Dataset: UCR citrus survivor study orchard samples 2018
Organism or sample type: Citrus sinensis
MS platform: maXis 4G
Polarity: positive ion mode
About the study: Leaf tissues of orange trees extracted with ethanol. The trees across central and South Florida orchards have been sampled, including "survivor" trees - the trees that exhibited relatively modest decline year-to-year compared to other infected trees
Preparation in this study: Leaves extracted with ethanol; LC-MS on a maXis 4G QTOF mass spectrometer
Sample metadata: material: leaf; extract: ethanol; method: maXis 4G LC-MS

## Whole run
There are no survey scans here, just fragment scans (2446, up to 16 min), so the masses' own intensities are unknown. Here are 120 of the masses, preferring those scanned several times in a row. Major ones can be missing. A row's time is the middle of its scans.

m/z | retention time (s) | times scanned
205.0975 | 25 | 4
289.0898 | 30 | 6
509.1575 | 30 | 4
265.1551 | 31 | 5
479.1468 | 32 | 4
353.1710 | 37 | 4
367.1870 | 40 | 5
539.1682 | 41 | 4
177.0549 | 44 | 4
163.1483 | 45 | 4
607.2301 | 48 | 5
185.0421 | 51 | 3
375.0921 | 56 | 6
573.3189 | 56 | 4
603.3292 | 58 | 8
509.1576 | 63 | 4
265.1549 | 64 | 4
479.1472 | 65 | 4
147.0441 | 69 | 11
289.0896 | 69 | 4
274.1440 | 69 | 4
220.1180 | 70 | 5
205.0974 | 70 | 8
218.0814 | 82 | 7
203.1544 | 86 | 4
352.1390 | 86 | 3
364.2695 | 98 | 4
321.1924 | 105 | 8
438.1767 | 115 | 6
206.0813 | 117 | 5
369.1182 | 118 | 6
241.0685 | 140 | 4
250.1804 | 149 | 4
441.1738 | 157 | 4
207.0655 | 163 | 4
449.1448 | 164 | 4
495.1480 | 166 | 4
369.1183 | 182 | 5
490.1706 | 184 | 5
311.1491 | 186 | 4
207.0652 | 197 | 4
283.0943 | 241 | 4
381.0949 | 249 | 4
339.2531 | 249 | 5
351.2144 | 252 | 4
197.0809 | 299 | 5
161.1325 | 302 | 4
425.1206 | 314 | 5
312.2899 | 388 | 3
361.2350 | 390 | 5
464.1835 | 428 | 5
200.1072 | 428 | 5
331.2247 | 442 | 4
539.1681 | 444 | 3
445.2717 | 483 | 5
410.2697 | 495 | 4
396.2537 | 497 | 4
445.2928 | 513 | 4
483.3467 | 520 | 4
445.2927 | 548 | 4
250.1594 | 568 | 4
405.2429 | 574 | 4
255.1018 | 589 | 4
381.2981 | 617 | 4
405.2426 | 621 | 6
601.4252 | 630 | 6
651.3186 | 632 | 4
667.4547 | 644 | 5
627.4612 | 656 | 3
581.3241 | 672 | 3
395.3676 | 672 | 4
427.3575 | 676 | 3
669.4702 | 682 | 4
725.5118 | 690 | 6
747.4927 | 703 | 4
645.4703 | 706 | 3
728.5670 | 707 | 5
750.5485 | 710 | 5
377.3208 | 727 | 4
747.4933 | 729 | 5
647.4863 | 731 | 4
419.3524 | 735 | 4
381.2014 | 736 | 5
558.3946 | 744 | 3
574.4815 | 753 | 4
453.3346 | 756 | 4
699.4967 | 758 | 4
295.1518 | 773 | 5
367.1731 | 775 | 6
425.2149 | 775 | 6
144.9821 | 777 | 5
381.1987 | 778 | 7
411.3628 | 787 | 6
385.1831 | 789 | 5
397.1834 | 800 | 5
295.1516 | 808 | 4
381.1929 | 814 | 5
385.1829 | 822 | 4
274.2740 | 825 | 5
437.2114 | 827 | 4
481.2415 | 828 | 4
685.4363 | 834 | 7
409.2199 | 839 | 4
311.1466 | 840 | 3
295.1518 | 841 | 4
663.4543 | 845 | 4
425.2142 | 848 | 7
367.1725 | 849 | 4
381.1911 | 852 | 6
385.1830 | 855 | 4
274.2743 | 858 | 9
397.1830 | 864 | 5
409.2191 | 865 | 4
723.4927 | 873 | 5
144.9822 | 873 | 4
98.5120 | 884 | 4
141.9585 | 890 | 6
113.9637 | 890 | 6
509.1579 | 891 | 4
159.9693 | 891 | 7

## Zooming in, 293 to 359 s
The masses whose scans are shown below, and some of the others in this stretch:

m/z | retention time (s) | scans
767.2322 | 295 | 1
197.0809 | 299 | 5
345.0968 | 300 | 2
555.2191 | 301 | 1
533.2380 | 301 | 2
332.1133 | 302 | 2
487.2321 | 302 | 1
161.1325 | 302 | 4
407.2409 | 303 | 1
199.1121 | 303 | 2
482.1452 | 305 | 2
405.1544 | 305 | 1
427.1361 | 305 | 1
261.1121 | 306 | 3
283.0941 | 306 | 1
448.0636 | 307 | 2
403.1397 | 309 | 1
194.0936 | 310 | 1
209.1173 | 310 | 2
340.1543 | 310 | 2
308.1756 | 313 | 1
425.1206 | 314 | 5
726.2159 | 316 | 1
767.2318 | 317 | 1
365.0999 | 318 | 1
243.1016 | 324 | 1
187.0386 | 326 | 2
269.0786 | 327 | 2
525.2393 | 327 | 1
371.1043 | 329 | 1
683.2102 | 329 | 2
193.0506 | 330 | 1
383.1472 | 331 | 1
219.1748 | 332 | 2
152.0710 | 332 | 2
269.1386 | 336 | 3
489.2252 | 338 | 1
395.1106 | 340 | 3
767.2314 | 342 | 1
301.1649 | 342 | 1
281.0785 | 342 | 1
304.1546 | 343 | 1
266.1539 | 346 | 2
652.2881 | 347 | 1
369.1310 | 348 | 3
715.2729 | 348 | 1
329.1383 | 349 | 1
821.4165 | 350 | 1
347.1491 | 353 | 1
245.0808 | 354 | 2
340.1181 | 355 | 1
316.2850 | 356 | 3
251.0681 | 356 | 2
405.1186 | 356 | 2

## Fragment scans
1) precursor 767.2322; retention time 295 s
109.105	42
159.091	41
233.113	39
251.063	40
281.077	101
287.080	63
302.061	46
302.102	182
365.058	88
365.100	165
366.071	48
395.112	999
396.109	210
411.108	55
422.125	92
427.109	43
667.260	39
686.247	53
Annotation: Composition C40H40NaO14+; not identified further.
Peak assignments:
  365.100 = C19H18NaO6+
  395.112 = C22H19O7+
  411.108 = C22H19O8+
  427.109 = C15H23O14+

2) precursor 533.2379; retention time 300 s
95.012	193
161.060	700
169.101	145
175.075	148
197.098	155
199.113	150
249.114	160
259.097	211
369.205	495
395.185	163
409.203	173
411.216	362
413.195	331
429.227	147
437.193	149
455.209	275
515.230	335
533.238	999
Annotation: C28H37O10+; most likely C28H36O10 as [M+H]+. No structure assigned.
Peak assignments:
  95.012 = C5H3O2+
  161.060 = C10H9O2+
  169.101 = C13H13+
  175.075 = C11H11O2+
  199.113 = C14H15O+
  259.097 = C15H15O4+
  395.185 = C24H27O5+ loss of C4H10O5
  409.203 = C25H29O5+ loss of C3H8O5
  411.216 = C25H31O5+ loss of C3H6O5
  413.195 = C24H29O6+ loss of C4H8O4
  429.227 = C25H33O6+ loss of C3H4O4
  515.230 = C28H35O9+ loss of H2O
  533.238 = C28H37O10+ precursor
Ranked candidates for C28H36O10 [M+H]+:
  Nomilinic acid, CC(=O)OC(CC(=O)O)C1(C)C(C(C)(C)O)CC(=O)C2(C)C1CCC1(C)C(c3ccoc3)OC(=O)C3OC312, p=28%
  CC(=O)OC(C)(C)C1C(=O)CC2(C)C(CCC3(C)C(c4ccoc4)OC(=O)C4OC432)C1(C)C(O)CC(=O)O, p=7%
  not listed, p=65%

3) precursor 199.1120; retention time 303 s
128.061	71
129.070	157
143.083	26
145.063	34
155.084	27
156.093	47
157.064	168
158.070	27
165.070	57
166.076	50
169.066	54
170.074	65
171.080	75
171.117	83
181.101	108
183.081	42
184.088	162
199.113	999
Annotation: Composition C14H15O+; not identified further.
Peak assignments:
  129.070 = C10H9+ loss of C4H6O
  156.093 = C12H12+•
  157.064 = C11H9O+ loss of C3H6
  165.070 = C13H9+
  171.080 = C12H11O+ loss of C2H4
  171.117 = C13H15+ loss of CO
  181.101 = C14H13+ loss of H2O
  183.081 = C13H11O+ loss of CH4
  184.088 = C13H12O+•
  199.113 = C14H15O+ precursor

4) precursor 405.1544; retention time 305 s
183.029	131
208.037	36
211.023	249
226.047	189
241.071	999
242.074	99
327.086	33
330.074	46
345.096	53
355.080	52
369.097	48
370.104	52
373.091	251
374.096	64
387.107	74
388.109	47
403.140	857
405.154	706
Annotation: C21H25O8+; most likely C21H24O8 as [M+H]+. No structure assigned.
Peak assignments:
  183.029 = C8H7O5+
  211.023 = C9H7O6+ loss of C12H18O2
  226.047 = C10H10O6+•
  241.071 = C11H13O6+ loss of C10H12O2
  345.096 = C18H17O7+ loss of C3H8O
  405.154 = C21H25O8+ precursor
Ranked candidates for C21H24O8 [M+H]+:
  Citromitin, COc1ccc(C2CC(=O)c3c(OC)c(OC)c(OC)c(OC)c3O2)cc1OC, p=44%
  COc1c(C)cc(C2CC(=O)c3c(OC)c(OC)c(OC)c(OC)c3O2)cc1O, p=8%
  not listed, p=48%

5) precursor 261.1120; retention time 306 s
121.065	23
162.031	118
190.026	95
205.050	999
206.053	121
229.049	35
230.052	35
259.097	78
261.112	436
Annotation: Composition C15H17O4+; not identified further. Class: Coumarins and derivatives.
Peak assignments:
  162.031 = C9H6O3+•
  205.050 = C11H9O4+ loss of C4H8
  261.112 = C15H17O4+ precursor

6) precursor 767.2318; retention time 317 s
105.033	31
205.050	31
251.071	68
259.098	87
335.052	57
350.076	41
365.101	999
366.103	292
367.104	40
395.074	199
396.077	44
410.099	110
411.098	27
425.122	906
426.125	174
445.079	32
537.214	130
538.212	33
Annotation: Composition C40H40NaO14+; not identified further.
Peak assignments:
  251.071 = C16H11O3+
  335.052 = C17H12NaO6+
  365.101 = C19H18NaO6+
  395.074 = C19H16NaO8+
  425.122 = C21H22NaO8+
  537.214 = C30H33O9+
Ranked candidates for C20H20O7 [2M+Na]+:
  Tangeritin, COc1ccc(-c2cc(=O)c3c(OC)c(OC)c(OC)c(OC)c3o2)cc1, p=17%
  not listed, p=83%

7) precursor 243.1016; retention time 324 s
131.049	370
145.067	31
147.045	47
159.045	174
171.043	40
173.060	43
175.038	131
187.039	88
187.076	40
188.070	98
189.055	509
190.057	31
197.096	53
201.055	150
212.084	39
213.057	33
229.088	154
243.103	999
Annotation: Composition C15H15O3+; not identified further.
Peak assignments:
  131.049 = C9H7O+ loss of C6H8O2
  147.045 = C9H7O2+ loss of C6H8O
  159.045 = C10H7O2+ loss of C5H8O
  171.043 = C11H7O2+ loss of C4H8O
  173.060 = C11H9O2+ loss of C4H6O
  175.038 = C10H7O3+ loss of C5H8
  187.039 = C11H7O3+ loss of C4H8
  187.076 = C12H11O2+ loss of C3H4O
  189.055 = C11H9O3+ loss of C4H6
  197.096 = C14H13O+ loss of CH2O2
  201.055 = C12H9O3+ loss of C3H6
  243.103 = C15H15O3+ precursor

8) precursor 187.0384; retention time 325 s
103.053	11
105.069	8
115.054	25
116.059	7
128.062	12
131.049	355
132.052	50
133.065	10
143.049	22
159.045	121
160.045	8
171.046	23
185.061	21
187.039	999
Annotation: Composition C11H7O3+; not identified further.
Peak assignments:
  115.054 = C9H7+ loss of C2O3
  131.049 = C9H7O+ loss of C2O2
  143.049 = C10H7O+ loss of CO2
  159.045 = C10H7O2+ loss of CO
  187.039 = C11H7O3+ precursor

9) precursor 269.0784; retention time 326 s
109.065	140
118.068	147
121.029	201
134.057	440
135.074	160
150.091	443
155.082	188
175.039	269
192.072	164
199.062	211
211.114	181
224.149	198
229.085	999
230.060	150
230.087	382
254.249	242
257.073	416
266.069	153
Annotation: Best ion formula, uncertain: C14H14NaO4+. A better scan would help confirm this. Much of the strong signal is not assigned to this ion.

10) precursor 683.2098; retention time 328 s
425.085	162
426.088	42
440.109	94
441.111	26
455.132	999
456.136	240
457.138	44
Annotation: Formula: undetermined. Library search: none.

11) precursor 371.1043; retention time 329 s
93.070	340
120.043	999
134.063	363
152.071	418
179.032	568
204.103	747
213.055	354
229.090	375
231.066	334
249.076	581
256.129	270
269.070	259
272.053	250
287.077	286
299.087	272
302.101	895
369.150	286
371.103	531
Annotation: Fragments with one fitting formula: 93.070 C7H9+. Formula: undetermined. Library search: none.

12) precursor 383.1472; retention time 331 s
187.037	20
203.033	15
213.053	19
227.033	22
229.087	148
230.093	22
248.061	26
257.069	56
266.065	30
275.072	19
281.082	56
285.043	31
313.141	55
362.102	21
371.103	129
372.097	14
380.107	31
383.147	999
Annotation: Best ion formula, uncertain: C20H24NaO6+.

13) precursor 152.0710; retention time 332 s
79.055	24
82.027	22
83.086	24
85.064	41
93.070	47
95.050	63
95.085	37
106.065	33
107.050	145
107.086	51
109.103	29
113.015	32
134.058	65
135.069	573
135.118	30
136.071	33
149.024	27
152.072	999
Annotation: C8H10NO2+; most likely C8H9NO2 as [M+H]+. No structure assigned. A better scan would help confirm this.
Peak assignments:
  85.064 = C5H9O+ loss of C3HNO
  93.070 = C7H9+ loss of CHNO2
  95.050 = C6H7O+ loss of C2H3NO
  106.065 = C7H8N+ loss of CH2O2
  107.050 = C7H7O+ loss of CH3NO
  135.069 = C8H9NO+•
  152.072 = C8H10NO2+ precursor
Ranked candidates for C8H9NO2 [M+H]+:
  (NE)-N-[(4-methoxyphenyl)methylidene]hydroxylamine, COc1ccc(C=NO)cc1, p=27%
  CCC1=CC(=NO)C=CC1=O, p=8%
  CC1=CC(=NO)C(C)=CC1=O, p=5%
  not listed, p=60%

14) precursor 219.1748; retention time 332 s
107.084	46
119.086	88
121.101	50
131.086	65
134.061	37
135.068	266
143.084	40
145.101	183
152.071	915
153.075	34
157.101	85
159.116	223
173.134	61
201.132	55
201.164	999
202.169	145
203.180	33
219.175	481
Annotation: Composition C15H23O+; not identified further.
Peak assignments:
  119.086 = C9H11+ loss of C6H12O
  121.101 = C9H13+ loss of C6H10O
  131.086 = C10H11+ loss of C5H12O
  145.101 = C11H13+ loss of C4H10O
  157.101 = C12H13+
  159.116 = C12H15+ loss of C3H8O
  173.134 = C13H17+ loss of C2H6O
  201.164 = C15H21+ loss of H2O
  219.175 = C15H23O+ precursor

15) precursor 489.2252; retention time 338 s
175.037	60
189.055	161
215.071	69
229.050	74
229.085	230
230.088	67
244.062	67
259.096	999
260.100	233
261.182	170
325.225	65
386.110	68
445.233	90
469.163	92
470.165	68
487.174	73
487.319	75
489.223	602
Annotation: Best ion formula, uncertain: C28H34NaO6+.
Peak assignments:
  175.037 = C8H8NaO3+
  189.055 = C11H9O3+
  215.071 = C13H11O3+
  229.050 = C13H9O4+
  229.085 = C14H13O3+
  259.096 = C15H15O4+
  261.182 = C15H26NaO2+
  489.223 = C28H34NaO6+ precursor

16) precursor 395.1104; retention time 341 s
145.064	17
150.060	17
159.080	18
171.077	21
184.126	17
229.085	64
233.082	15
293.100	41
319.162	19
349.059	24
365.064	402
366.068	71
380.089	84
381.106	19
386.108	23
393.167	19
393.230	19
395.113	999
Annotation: C20H20NaO7+; most likely C20H20O7 as [M+Na]+. No structure assigned.
Peak assignments:
  145.064 = C10H9O+
  159.080 = C11H11O+
  171.077 = C10H12NaO+
  365.064 = C18H14NaO7+ loss of C2H6
  395.113 = C20H20NaO7+ precursor
Ranked candidates for C20H20O7 [M+Na]+:
  Tangeritin, COc1ccc(-c2cc(=O)c3c(OC)c(OC)c(OC)c(OC)c3o2)cc1, p=8%
  Quercetin Pentamethyl Ether, COc1cc(OC)c2c(=O)c(OC)c(-c3ccc(OC)c(OC)c3)oc2c1, p=6%
  not listed, p=86%

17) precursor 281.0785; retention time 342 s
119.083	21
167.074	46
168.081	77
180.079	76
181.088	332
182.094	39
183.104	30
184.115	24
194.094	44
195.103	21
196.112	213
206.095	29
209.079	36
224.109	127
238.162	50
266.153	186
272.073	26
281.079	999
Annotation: Best ion formula, uncertain: C15H14NaO4+. A better scan would help confirm this.

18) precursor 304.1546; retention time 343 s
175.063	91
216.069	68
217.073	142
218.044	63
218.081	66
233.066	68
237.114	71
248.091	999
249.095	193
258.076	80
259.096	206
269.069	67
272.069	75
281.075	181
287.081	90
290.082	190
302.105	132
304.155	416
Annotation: C17H22NO4+; most likely C17H21NO4 as [M+H]+. No structure assigned.
Peak assignments:
  217.073 = C12H11NO3+•
  218.044 = C11H8NO4+ loss of C6H14
  218.081 = C12H12NO3+ loss of C5H10O
  248.091 = C13H14NO4+ loss of C4H8
  259.096 = C15H15O4+ loss of C2H7N
  304.155 = C17H22NO4+ precursor

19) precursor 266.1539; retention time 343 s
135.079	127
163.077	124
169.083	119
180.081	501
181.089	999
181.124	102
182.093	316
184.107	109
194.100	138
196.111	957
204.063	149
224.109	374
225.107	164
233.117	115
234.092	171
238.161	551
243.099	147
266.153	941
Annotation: Composition C18H20NO+; not identified further.

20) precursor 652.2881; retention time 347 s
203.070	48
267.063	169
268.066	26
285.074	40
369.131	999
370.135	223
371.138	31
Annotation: Candidate ion formulas, none certain: C32H47NO11P+, score 0.25. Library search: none.

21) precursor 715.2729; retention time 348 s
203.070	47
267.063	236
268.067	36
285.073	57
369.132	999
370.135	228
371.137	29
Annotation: Composition C38H44NaO12+; not identified further.
Peak assignments:
  203.070 = C12H11O3+
  267.063 = C14H12NaO4+
  285.073 = C14H14NaO5+
  369.132 = C19H22NaO6+

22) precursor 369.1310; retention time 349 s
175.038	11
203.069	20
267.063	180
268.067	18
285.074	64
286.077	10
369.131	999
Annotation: C19H22NaO6+; most likely C19H22O6 as [M+Na]+. No structure assigned.
Peak assignments:
  175.038 = C10H7O3+ loss of C9H15NaO3
  267.063 = C14H12NaO4+ loss of C5H10O2
  285.074 = C14H14NaO5+ loss of C5H8O
  369.131 = C19H22NaO6+ precursor
Ranked candidates for C19H22O6 [M+Na]+:
  CCC(C)C(=O)OC1c2c(ccc3ccc(=O)oc23)OC(C)(C)C1O, p=8%
  CC(C)CC(=O)OC1c2c(ccc3ccc(=O)oc23)OC(C)(C)C1O, p=4%
  CCC(C)C(=O)OC1C(O)c2c(ccc3ccc(=O)oc23)OC1(C)C, p=4%
  not listed, p=84%

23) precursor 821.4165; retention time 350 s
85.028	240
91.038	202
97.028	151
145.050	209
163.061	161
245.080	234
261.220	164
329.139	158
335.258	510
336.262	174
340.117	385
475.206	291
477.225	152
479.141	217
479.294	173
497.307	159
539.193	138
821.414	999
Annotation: Best ion formula, uncertain: C39H65O18+. A better scan would help confirm this.

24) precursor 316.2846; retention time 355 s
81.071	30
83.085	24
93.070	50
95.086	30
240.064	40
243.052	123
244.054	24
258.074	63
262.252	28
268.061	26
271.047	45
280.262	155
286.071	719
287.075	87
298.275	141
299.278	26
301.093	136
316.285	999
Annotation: C18H38NO3+; most likely C18H37NO3 as [M+H]+. No structure assigned.

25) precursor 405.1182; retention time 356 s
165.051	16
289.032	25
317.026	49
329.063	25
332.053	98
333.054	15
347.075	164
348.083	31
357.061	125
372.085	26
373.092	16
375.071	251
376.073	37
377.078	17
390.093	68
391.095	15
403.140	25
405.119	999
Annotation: C20H21O9+; most likely C20H20O9 as [M+H]+. No structure assigned.
Peak assignments:
  332.053 = C16H12O8+•
  357.061 = C18H13O8+
  372.085 = C19H16O8+•
  373.092 = C19H17O8+ loss of CH4O
  375.071 = C18H15O9+ loss of C2H6
  405.119 = C20H21O9+ precursor
Ranked candidates for C20H20O9 [M+H]+:
  COc1ccc(-c2oc3c(OC)c(OC)c(O)c(O)c3c(=O)c2OC)cc1OC, p=16%
  5,7-Dihydroxy-3,6,8,3',4'-pentamethoxyflavone, COc1ccc(-c2oc3c(OC)c(O)c(OC)c(O)c3c(=O)c2OC)cc1OC, p=11%
  3,5-dihydroxy-6,7,8,3',4'-pentamethoxyflavone, COc1ccc(-c2oc3c(OC)c(OC)c(OC)c(O)c3c(=O)c2O)cc1OC, p=4%
  not listed, p=69%

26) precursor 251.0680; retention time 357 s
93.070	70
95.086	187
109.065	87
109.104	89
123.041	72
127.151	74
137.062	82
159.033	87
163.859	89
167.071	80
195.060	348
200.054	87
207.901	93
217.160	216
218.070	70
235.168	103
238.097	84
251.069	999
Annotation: Fragments with one fitting formula: 167.071 C9H11O3+, 109.065 C7H9O+, 95.086 C7H11+, 93.070 C7H9+. Formula: undetermined. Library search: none.

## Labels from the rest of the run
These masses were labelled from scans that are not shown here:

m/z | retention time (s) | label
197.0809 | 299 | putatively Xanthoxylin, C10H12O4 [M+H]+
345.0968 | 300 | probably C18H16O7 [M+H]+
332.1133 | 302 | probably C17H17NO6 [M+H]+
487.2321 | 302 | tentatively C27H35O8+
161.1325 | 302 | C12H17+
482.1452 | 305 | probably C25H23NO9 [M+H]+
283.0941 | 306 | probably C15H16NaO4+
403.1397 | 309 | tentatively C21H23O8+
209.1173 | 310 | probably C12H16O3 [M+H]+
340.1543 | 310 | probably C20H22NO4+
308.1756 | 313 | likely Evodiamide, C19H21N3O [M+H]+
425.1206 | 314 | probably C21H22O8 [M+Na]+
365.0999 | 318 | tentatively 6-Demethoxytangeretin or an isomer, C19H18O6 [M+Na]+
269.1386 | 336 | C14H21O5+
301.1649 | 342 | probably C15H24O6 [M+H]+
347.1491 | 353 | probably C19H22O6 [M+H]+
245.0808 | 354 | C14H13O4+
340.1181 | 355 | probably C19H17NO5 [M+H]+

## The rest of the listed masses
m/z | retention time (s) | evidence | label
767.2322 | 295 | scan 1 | C40H40NaO14+
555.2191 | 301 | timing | probably [M+Na]+ of the molecule that gives 533.2380 (C28H36O10)
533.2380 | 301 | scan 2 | probably C28H36O10 [M+H]+
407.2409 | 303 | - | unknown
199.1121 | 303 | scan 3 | C14H15O+
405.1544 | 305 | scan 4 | probably C21H24O8 [M+H]+
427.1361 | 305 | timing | probably [M+Na]+ of the molecule that gives 405.1544 (C21H24O8)
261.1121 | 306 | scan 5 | C15H17O4+
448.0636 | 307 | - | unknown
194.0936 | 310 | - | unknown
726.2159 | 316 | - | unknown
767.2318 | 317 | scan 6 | C40H40NaO14+
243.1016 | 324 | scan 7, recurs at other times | C15H15O3+ (perhaps background, or a peak's tail)
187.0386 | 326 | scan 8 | C11H7O3+
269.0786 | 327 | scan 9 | tentatively C14H14NaO4+ (the spectrum may be mixed)
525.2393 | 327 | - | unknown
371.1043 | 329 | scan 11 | unknown
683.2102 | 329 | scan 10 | unknown
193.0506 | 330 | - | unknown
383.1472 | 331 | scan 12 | tentatively C20H24NaO6+
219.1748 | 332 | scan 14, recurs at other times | C15H23O+ (perhaps background, or a peak's tail)
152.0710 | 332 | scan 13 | probably C8H9NO2 [M+H]+
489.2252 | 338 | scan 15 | tentatively C28H34NaO6+
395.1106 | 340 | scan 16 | probably C20H20O7 [M+Na]+
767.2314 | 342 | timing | probably [2M+Na]+ of the molecule that gives 395.1106 (C20H20O7)
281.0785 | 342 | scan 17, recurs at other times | tentatively C15H14NaO4+ (perhaps background, or a peak's tail)
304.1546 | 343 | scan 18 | probably C17H21NO4 [M+H]+
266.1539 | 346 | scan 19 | probably C18H20NO+
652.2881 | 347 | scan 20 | unknown
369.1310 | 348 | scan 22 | probably C19H22O6 [M+Na]+
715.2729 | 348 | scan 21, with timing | probably [2M+Na]+ of the molecule that gives 369.1310 (C19H22O6)
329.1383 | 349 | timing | probably [M+H-H2O]+ of the molecule that gives 347.1491 (C19H22O6)
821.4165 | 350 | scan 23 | tentatively C39H65O18+
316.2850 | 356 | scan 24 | probably C18H37NO3 [M+H]+
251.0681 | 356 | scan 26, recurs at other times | unknown (perhaps background, or a peak's tail)
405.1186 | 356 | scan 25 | probably C20H20O9 [M+H]+

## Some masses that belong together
- At 301 s, 2 masses probably come from one molecule, C28H36O10: 533.2380 [M+H]+ and 555.2191 [M+Na]+.
- At 305 s, 2 masses probably come from one molecule, C21H24O8: 405.1544 [M+H]+ and 427.1361 [M+Na]+.
- At 340 s, 2 masses probably come from one molecule, C20H20O7: 395.1106 [M+Na]+ and 767.2314 [2M+Na]+.
- At 348 s, 2 masses probably come from one molecule, C19H22O6: 369.1310 [M+Na]+ and 715.2729 [2M+Na]+.
- At 353 s, 2 masses probably come from one molecule, C19H22O6: 347.1491 [M+H]+ and 329.1383 [M+H-H2O]+.